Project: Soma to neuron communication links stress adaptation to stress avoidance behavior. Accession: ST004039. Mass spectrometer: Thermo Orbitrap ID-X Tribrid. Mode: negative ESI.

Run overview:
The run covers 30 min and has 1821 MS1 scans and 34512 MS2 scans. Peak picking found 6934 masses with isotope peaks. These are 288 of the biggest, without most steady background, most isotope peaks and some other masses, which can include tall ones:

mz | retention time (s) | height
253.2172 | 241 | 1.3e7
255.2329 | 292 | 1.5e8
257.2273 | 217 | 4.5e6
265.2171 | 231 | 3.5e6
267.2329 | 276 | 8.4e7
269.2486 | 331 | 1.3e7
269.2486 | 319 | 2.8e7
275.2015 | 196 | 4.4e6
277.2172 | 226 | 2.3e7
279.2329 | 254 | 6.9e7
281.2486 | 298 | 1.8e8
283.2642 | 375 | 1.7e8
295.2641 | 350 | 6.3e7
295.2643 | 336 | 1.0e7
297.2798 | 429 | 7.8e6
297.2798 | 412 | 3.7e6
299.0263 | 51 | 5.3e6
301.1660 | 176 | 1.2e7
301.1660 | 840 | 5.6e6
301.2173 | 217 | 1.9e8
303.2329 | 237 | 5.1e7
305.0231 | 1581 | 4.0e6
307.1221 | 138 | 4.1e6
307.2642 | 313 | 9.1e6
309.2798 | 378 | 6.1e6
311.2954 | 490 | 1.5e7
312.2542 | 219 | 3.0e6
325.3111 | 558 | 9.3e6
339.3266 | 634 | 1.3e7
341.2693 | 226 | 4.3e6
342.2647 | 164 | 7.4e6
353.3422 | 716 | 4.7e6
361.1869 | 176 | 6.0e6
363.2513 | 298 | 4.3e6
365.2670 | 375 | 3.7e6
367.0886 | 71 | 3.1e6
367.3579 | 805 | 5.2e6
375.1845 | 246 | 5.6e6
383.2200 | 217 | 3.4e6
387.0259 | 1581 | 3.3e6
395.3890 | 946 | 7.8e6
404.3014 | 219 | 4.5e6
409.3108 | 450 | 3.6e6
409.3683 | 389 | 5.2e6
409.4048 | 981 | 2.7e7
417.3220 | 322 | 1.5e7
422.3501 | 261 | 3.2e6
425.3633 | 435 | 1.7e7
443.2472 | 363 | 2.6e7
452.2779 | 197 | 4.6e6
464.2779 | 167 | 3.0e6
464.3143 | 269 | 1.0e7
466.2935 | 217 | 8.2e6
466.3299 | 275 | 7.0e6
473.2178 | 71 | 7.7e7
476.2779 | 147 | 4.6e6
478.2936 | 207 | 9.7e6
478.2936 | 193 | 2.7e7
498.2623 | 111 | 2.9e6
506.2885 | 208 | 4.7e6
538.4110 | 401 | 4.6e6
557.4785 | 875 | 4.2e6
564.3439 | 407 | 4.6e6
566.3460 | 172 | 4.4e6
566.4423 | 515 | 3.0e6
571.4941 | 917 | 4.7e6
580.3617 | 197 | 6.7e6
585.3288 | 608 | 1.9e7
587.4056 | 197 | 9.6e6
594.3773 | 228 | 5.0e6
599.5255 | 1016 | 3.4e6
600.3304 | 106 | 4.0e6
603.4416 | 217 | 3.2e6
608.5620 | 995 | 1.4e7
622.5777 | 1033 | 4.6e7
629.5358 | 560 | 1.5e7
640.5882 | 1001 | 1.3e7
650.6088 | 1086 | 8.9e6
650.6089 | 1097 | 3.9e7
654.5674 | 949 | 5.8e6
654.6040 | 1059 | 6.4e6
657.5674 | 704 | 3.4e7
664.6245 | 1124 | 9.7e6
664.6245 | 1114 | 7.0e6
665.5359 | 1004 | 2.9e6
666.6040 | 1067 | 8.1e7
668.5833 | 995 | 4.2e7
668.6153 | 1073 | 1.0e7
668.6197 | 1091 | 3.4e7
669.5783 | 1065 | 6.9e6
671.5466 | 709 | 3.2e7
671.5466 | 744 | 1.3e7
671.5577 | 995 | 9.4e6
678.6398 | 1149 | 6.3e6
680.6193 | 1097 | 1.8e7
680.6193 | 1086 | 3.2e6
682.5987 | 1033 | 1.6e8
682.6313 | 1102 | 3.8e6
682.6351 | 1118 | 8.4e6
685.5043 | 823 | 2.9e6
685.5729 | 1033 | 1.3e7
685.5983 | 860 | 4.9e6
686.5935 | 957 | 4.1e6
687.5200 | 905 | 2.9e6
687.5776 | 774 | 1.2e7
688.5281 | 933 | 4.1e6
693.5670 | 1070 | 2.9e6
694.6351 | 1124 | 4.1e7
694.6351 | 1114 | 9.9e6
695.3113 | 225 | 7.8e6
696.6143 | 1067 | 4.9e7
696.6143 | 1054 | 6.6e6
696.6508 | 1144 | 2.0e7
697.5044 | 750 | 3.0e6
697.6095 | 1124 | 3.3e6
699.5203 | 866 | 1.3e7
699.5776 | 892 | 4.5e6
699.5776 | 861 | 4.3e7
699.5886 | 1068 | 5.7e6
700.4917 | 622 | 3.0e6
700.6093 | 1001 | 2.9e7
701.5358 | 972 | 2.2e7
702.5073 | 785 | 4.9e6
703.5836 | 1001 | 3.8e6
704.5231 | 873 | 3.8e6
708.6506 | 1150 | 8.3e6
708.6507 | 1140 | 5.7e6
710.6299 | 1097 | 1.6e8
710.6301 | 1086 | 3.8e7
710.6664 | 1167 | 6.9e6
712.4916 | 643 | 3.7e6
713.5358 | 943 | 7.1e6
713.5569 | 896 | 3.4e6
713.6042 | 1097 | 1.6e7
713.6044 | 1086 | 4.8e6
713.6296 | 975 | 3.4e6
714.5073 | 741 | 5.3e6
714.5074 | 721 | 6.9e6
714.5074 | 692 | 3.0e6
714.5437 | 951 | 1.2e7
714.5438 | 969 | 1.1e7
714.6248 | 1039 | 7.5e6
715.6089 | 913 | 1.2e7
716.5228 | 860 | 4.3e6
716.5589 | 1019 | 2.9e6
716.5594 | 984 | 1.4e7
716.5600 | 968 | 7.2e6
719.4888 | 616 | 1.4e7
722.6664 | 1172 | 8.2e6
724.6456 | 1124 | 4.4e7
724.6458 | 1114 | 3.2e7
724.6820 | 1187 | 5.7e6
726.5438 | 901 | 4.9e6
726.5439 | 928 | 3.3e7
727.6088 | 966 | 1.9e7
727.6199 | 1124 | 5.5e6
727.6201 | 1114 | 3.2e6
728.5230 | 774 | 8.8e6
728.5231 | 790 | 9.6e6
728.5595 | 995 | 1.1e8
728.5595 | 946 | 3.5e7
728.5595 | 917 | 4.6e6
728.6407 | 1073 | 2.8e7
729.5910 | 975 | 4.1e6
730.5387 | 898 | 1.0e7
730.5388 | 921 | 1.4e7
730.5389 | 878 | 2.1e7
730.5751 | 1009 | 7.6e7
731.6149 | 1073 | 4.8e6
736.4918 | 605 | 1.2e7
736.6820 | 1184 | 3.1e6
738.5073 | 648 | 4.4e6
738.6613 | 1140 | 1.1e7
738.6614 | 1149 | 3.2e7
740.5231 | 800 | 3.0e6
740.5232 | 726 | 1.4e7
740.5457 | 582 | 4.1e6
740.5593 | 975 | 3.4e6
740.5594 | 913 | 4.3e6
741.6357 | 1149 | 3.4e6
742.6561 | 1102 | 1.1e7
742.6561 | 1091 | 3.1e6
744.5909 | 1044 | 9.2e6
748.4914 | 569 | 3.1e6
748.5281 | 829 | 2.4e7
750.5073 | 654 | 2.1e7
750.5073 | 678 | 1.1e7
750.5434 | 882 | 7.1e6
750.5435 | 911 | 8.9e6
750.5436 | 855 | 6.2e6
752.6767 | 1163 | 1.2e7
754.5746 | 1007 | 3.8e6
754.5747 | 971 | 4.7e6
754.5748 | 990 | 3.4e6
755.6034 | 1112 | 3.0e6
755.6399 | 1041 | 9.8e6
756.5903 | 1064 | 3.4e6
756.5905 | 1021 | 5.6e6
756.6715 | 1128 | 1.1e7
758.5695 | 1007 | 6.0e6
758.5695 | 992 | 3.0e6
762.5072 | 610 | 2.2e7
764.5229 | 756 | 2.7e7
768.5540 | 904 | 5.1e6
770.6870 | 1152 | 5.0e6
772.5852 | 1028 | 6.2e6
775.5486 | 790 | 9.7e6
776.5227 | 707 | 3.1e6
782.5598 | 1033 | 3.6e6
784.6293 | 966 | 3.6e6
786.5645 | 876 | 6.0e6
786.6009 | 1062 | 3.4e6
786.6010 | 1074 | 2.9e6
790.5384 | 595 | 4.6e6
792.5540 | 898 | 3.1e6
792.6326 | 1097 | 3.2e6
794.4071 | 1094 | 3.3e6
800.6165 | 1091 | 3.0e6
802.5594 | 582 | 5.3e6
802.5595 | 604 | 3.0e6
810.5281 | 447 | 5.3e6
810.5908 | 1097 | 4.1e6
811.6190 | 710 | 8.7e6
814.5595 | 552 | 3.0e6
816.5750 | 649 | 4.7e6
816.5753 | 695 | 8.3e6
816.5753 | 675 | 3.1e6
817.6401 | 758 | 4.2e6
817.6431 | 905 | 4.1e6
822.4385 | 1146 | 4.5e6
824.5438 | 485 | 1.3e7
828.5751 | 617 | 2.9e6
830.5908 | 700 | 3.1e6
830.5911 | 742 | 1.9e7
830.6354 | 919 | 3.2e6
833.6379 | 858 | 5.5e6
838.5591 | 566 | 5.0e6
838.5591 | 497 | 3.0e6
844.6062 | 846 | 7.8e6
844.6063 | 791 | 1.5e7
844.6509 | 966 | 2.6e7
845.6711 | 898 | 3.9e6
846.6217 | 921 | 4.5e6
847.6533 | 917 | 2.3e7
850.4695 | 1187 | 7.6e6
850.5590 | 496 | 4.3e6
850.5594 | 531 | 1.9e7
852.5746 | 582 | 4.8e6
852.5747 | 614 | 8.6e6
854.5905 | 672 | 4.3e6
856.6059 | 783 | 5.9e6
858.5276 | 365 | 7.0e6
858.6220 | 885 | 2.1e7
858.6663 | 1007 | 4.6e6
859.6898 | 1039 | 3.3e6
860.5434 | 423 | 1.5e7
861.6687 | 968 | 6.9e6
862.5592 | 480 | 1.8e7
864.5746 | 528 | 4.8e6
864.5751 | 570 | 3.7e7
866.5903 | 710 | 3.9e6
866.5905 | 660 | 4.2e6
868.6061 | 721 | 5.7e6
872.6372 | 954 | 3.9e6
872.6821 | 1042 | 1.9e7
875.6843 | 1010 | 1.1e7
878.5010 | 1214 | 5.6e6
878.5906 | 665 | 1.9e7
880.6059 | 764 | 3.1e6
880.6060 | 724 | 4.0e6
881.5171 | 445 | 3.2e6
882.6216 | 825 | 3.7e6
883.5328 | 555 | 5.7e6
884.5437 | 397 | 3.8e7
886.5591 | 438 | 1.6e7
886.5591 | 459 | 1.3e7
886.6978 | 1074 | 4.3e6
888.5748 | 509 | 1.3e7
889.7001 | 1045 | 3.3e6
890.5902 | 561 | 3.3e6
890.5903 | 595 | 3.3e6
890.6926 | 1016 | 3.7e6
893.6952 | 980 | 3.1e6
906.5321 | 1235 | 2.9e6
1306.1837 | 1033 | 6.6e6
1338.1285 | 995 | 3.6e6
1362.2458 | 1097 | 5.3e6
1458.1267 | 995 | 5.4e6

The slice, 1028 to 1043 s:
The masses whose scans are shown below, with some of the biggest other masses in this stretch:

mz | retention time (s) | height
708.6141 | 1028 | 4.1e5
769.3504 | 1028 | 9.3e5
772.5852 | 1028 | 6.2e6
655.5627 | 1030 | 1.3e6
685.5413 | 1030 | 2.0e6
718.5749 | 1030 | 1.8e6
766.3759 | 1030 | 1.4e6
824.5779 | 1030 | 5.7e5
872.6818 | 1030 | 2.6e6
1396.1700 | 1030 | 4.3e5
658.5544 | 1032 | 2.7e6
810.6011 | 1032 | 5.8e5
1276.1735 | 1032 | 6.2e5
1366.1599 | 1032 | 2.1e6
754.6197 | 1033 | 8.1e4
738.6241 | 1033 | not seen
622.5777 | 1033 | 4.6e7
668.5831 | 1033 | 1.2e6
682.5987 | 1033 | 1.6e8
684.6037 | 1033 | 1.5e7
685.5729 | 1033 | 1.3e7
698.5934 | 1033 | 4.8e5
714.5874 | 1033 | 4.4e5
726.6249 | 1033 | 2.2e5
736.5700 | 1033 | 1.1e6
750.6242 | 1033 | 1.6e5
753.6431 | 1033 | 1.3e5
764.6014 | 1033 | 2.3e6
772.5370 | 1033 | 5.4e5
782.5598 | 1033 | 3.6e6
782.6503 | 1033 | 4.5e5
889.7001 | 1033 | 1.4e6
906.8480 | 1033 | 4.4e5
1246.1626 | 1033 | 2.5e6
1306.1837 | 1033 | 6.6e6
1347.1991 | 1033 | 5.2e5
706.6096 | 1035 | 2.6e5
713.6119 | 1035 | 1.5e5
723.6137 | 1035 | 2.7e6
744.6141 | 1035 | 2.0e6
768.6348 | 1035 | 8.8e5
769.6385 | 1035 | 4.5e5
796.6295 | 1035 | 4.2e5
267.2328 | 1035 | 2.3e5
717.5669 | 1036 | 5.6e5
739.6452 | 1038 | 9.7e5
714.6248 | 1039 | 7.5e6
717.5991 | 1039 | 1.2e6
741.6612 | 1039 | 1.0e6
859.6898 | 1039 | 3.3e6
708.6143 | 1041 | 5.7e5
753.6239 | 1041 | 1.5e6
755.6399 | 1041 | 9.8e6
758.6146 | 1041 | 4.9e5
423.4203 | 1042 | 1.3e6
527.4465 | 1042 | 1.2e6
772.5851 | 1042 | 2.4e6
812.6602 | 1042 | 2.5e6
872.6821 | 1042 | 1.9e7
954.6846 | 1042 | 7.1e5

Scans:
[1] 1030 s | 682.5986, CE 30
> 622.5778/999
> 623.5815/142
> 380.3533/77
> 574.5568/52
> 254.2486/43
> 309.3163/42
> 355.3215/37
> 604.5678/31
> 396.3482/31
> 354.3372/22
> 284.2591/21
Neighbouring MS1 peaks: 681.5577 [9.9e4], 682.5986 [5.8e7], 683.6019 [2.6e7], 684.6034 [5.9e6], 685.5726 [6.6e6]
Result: Ion formula C41H80NO6-; adduct and structure open. Confidence 1.00.
Peak assignments: 622.5778 C39H76NO4- loss of C2H4O2; 574.5568 C38H72NO2-; 380.3533 C24H46NO2-; 309.3163 C21H41O-; 254.2486 C16H32NO-

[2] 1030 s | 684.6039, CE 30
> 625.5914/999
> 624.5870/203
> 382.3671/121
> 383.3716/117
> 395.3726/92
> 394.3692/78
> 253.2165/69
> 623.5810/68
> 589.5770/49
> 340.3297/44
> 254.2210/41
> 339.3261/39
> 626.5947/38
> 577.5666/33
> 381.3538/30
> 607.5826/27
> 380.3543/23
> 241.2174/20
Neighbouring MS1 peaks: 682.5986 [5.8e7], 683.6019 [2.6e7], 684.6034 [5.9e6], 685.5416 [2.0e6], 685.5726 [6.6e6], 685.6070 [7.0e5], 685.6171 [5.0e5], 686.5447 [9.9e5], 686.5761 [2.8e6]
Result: Formula candidates: C43H78N3O3- 0.52. If right, neutral C43H79N3O3, [M-H]-. Under C43H78N3O3-: fragment formulas: 394.3692 C25H48NO2-, 253.2165 C16H29O2-. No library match.

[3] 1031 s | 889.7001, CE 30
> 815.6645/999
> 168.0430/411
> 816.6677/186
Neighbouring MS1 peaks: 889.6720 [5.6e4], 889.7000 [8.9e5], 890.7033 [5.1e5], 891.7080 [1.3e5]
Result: Lipid SM 42:1;O3 (C47H95N2O7P, [M+CH3COO]-); chains and positions are not fixed. Confidence 0.96.
Peak assignments: 815.6645 C46H92N2O7P- loss of C3H6O2; 168.0430 C4H11NO4P-

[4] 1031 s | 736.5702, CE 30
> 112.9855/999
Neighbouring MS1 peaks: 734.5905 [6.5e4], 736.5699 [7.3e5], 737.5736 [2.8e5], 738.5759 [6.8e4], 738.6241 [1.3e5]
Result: Appears at about the same time as scan 1, and the two masses fit one molecule, C39H77NO4, as [M+CH3COO]- there and [M+CF3COO]- here. Without that clue: Ion formula C41H79NNaO8-; adduct and structure open. This ion alone may not settle the call. Confidence 0.92.
Peak assignments: 112.9855 C2H2NaO4-

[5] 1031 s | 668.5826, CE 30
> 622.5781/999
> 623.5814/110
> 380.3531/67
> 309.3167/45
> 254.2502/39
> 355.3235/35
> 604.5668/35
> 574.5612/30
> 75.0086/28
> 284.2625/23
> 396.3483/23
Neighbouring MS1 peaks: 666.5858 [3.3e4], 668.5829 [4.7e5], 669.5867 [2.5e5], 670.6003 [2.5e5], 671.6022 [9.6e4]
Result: Comes out with scan 1, and the two masses fit one molecule, C39H77NO4, as [M+CH3COO]- there and [M+HCOO]- here. So this ion is probably C40H78NO6-.
Peak assignments: 622.5781 C39H76NO4- loss of CH2O2; 380.3531 C24H46NO2-; 309.3167 C21H41O-

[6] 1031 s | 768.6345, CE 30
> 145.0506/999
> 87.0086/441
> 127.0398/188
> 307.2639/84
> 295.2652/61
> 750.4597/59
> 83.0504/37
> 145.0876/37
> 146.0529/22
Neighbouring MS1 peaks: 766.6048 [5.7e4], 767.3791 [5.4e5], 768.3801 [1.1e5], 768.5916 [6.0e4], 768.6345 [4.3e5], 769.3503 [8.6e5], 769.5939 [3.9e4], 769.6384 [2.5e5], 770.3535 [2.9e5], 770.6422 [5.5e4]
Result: Best ion formula, uncertain: C45H86NO8-. This ion alone may not settle the call. Confidence 0.53. The spectrum may be mixed.
Peak assignments: 307.2639 C20H35O2-; 295.2652 C19H35O2-; 145.0506 C6H9O4-; 127.0398 C6H7O3-; 87.0086 C3H3O3-

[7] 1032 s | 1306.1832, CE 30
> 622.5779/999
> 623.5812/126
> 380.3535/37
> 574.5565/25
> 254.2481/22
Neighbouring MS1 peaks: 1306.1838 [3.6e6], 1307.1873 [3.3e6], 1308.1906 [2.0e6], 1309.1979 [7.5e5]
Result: Best ion formula, uncertain: C80H157N2O10-. Much of the strong signal is not assigned to this ion.

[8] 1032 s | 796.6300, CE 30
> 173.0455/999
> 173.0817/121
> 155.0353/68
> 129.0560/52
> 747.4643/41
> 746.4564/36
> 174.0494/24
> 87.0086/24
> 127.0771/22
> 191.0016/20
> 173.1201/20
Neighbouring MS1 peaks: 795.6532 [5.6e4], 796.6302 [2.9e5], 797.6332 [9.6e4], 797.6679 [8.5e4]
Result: Formula: undetermined. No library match.

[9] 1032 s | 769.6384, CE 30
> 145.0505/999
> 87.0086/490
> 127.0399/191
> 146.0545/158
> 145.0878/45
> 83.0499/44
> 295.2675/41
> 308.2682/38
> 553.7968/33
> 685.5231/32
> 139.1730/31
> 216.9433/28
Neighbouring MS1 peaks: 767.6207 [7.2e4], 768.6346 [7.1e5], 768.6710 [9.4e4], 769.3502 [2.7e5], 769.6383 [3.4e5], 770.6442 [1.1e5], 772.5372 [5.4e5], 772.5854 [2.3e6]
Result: Formula: undetermined. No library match.

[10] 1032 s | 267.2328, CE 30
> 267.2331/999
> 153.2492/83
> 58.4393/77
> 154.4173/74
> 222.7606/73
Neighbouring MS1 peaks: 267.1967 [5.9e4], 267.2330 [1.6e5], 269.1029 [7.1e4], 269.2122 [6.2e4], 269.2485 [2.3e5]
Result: Ion formula C17H31O2-; adduct and structure open. Possibly formed in the source.

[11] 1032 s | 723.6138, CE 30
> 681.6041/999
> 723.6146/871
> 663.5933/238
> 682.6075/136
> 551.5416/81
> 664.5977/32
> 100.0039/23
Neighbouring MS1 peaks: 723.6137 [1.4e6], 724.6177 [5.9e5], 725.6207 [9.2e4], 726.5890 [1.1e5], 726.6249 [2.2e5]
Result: Ion formula C44H83O7-; adduct and structure open. Confidence 0.99.
Peak assignments: 723.6146 precursor; 681.6041 C42H81O6- loss of C2H2O; 663.5933 C42H79O5- loss of C2H4O2; 551.5416 C36H71O3-

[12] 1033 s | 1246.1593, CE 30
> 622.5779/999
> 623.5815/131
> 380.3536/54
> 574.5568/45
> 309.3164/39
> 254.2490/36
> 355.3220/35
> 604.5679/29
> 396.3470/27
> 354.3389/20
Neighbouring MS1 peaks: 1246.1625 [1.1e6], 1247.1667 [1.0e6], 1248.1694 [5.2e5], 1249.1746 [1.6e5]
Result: Comes out with scan 1, and together they fit one molecule, C39H77NO4, as [M+CH3COO]- there and [2M-H]- here. So this ion is probably C78H153N2O8-.

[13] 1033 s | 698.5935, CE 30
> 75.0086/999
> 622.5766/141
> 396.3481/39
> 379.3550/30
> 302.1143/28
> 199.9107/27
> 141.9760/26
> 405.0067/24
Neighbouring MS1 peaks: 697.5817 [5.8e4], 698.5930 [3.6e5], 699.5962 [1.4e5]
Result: Best ion formula, uncertain: C41H80NO7-. Confidence 0.52.
Peak assignments: 622.5766 C39H76NO4- loss of C2H4O3; 75.0086 C2H3O3-

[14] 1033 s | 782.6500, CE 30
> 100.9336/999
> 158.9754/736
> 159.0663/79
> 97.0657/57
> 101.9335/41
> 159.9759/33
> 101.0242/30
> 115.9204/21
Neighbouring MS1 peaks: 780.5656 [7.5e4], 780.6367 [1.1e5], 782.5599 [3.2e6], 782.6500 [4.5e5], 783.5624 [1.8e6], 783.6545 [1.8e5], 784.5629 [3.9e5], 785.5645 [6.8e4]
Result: Best ion formula, uncertain: C46H88NO8-. This ion alone may not settle the call. Much of the strong signal is not assigned to this ion. The spectrum may be mixed.

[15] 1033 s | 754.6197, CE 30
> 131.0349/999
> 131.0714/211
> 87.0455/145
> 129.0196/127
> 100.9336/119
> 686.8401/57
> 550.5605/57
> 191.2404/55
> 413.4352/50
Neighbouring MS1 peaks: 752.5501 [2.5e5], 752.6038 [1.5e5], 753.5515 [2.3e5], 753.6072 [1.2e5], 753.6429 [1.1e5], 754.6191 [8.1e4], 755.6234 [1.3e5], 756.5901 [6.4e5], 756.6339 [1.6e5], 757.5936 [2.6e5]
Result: Formula: undetermined. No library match.

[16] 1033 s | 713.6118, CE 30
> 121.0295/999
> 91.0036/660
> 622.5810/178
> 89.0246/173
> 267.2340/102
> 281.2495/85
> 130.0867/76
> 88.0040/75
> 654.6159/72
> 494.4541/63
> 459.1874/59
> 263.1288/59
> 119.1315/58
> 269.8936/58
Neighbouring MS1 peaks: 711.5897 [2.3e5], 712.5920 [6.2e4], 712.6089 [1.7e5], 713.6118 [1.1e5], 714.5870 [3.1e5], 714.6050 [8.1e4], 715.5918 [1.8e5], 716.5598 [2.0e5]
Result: Formula candidates: C43H85O5S- 0.08. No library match.

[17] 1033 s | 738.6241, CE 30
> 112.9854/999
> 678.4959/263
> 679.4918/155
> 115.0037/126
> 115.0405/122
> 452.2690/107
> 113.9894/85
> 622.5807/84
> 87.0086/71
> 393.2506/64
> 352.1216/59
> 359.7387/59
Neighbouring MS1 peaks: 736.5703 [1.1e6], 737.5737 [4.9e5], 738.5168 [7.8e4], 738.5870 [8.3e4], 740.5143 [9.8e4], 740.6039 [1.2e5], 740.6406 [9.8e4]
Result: Formula: undetermined. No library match.

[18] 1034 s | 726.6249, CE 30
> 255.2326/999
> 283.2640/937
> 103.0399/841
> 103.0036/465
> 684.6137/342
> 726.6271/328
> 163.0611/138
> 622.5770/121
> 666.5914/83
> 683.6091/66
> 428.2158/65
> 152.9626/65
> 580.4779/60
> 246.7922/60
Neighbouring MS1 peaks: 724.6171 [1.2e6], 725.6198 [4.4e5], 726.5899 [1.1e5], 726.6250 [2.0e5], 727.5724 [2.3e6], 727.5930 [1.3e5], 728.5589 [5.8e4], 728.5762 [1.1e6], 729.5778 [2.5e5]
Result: Best ion formula, uncertain: C43H84NO7-. This ion alone may not settle the call. Confidence 0.67.
Peak assignments: 726.6271 precursor; 684.6137 C41H82NO6- loss of C2H2O; 622.5770 C39H76NO4-; 283.2640 C18H35O2-; 255.2326 C16H31O2-; 163.0611 C6H11O5-; 103.0399 C4H7O3-; 103.0036 C3H3O4-

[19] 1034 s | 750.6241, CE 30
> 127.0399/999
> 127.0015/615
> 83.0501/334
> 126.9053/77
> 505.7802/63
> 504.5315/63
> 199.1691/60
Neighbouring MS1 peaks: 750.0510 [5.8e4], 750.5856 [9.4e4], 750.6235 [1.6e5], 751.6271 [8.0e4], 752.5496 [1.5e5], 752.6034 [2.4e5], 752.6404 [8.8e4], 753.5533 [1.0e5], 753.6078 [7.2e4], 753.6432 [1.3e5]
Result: Formula: undetermined. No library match.

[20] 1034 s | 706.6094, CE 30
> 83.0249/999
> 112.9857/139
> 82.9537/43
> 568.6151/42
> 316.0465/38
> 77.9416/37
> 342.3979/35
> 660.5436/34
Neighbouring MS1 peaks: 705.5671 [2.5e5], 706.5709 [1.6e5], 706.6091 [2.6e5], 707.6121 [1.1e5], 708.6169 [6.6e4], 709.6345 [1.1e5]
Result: Formula candidates: C42H80N3O5- 0.52. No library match.

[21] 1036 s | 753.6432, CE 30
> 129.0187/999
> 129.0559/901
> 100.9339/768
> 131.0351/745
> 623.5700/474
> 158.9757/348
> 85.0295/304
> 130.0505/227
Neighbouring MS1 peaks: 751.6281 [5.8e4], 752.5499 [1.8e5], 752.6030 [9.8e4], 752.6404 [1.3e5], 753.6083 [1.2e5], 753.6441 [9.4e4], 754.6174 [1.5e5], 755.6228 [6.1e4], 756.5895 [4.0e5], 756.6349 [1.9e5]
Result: Formula: undetermined. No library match. The spectrum may be mixed.

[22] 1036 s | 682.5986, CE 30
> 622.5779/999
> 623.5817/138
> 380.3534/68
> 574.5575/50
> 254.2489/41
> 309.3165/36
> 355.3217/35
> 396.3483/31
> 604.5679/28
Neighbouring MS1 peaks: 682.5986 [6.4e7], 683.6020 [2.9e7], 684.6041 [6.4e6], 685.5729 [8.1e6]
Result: Ion formula C41H80NO6-; adduct and structure open. Confidence 1.00.
Peak assignments: 622.5779 C39H76NO4- loss of C2H4O2; 574.5575 C38H72NO2-; 380.3534 C24H46NO2-; 254.2489 C16H32NO-

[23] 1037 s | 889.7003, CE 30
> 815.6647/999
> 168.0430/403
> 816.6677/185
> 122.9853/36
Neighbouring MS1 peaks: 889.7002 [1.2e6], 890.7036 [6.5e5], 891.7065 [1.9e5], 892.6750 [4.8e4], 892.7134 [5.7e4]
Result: Lipid SM 42:1;O3 (C47H95N2O7P, [M+CH3COO]-); chains and positions are not fixed. Confidence 0.96.
Peak assignments: 815.6647 C46H92N2O7P- loss of C3H6O2; 168.0430 C4H11NO4P-

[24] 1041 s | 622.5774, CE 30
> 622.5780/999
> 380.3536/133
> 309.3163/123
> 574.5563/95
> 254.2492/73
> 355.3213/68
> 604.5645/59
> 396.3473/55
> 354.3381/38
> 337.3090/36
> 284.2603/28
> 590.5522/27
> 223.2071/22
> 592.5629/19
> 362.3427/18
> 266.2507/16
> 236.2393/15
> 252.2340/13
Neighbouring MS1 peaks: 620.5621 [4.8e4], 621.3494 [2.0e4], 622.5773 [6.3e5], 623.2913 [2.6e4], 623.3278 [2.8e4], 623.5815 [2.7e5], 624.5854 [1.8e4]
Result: Elutes with scan 1, and together they fit one molecule, C39H77NO4, as [M+CH3COO]- there and [M-H]- here. The ion is then C39H76NO4-.
Peak assignments: 622.5780 precursor; 590.5522 C38H72NO3- loss of CH4O; 574.5563 C38H72NO2- loss of CH4O2; 396.3473 C24H46NO3-; 380.3536 C24H46NO2-; 362.3427 C24H44NO-; 355.3213 C22H43O3-; 354.3381 C22H44NO2-; 309.3163 C21H41O-; 284.2603 C17H34NO2-; 254.2492 C16H32NO-; 252.2340 C16H30NO-; 236.2393 C16H30N-; 223.2071 C15H27O-

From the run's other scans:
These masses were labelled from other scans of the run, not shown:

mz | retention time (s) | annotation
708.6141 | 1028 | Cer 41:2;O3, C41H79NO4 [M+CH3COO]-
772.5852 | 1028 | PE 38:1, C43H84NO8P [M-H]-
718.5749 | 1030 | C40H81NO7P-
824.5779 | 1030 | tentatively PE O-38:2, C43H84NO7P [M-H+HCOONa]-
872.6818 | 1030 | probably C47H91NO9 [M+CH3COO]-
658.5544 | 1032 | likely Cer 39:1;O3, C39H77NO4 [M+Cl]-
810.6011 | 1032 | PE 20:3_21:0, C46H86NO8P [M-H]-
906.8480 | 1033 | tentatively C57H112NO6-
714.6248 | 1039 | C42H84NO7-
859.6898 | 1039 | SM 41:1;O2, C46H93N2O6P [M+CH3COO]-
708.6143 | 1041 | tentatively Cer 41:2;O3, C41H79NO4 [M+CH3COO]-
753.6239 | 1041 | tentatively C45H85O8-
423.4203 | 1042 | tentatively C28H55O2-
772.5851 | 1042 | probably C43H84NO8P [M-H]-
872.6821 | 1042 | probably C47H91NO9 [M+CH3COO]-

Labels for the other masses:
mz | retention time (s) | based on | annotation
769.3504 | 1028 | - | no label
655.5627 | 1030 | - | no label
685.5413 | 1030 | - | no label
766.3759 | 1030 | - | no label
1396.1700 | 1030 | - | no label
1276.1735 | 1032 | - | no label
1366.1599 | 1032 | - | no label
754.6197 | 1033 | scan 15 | no label
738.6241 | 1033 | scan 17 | no label
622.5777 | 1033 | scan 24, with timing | probably [M-H]- of the molecule that gives 658.5544 (likely Cer 39:1;O3)
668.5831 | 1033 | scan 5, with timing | probably [M+HCOO]- of the molecule that gives 658.5544 (likely Cer 39:1;O3)
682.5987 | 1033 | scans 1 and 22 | C41H80NO6-
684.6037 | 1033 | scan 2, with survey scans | probably an isotope peak of 682.5987
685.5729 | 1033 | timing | probably [M+NO3]- of the molecule that gives 658.5544 (likely Cer 39:1;O3)
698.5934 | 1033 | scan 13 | tentatively C41H80NO7-
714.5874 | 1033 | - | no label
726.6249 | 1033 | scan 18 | tentatively C43H84NO7-
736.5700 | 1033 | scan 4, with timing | probably C41H79NNaO8-, though it may just be [M+CF3COO]- of the molecule that gives 658.5544 (likely Cer 39:1;O3)
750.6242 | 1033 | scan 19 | no label
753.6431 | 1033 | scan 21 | no label
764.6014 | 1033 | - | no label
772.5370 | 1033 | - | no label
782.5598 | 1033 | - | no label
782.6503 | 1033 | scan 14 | tentatively C46H88NO8- (the spectrum may be mixed)
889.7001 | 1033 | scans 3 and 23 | SM 42:1;O3, C47H95N2O7P [M+CH3COO]-
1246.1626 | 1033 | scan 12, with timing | probably [2M-H]- of the molecule that gives 658.5544 (likely Cer 39:1;O3)
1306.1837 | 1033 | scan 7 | tentatively C80H157N2O10- (the spectrum may be mixed)
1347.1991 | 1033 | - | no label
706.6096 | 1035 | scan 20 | no label
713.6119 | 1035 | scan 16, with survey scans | probably an isotope peak of 712.6089
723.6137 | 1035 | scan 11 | C44H83O7-
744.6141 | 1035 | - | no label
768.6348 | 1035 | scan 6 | tentatively C45H86NO8- (the spectrum may be mixed)
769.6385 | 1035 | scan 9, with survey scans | probably an isotope peak of 768.6348
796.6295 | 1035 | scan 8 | no label
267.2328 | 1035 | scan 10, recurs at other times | probably C17H31O2- (perhaps background, or a peak's tail)
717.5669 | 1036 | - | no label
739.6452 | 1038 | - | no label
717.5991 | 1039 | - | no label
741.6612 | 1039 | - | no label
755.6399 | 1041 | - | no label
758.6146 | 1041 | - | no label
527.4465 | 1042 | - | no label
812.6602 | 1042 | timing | probably [M-H]- of the molecule that gives 872.6821 (C47H91NO9)
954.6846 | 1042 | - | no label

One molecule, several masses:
- At 1032 s, 5 masses probably come from one molecule, likely Cer 39:1;O3 (C39H77NO4): 658.5544 [M+Cl]-, 622.5777 [M-H]-, 668.5831 [M+HCOO]-, 685.5729 [M+NO3]- and 1246.1626 [2M-H]-.
- At 1042 s, 2 masses probably come from one molecule, C47H91NO9: 872.6821 [M+CH3COO]- and 812.6602 [M-H]-.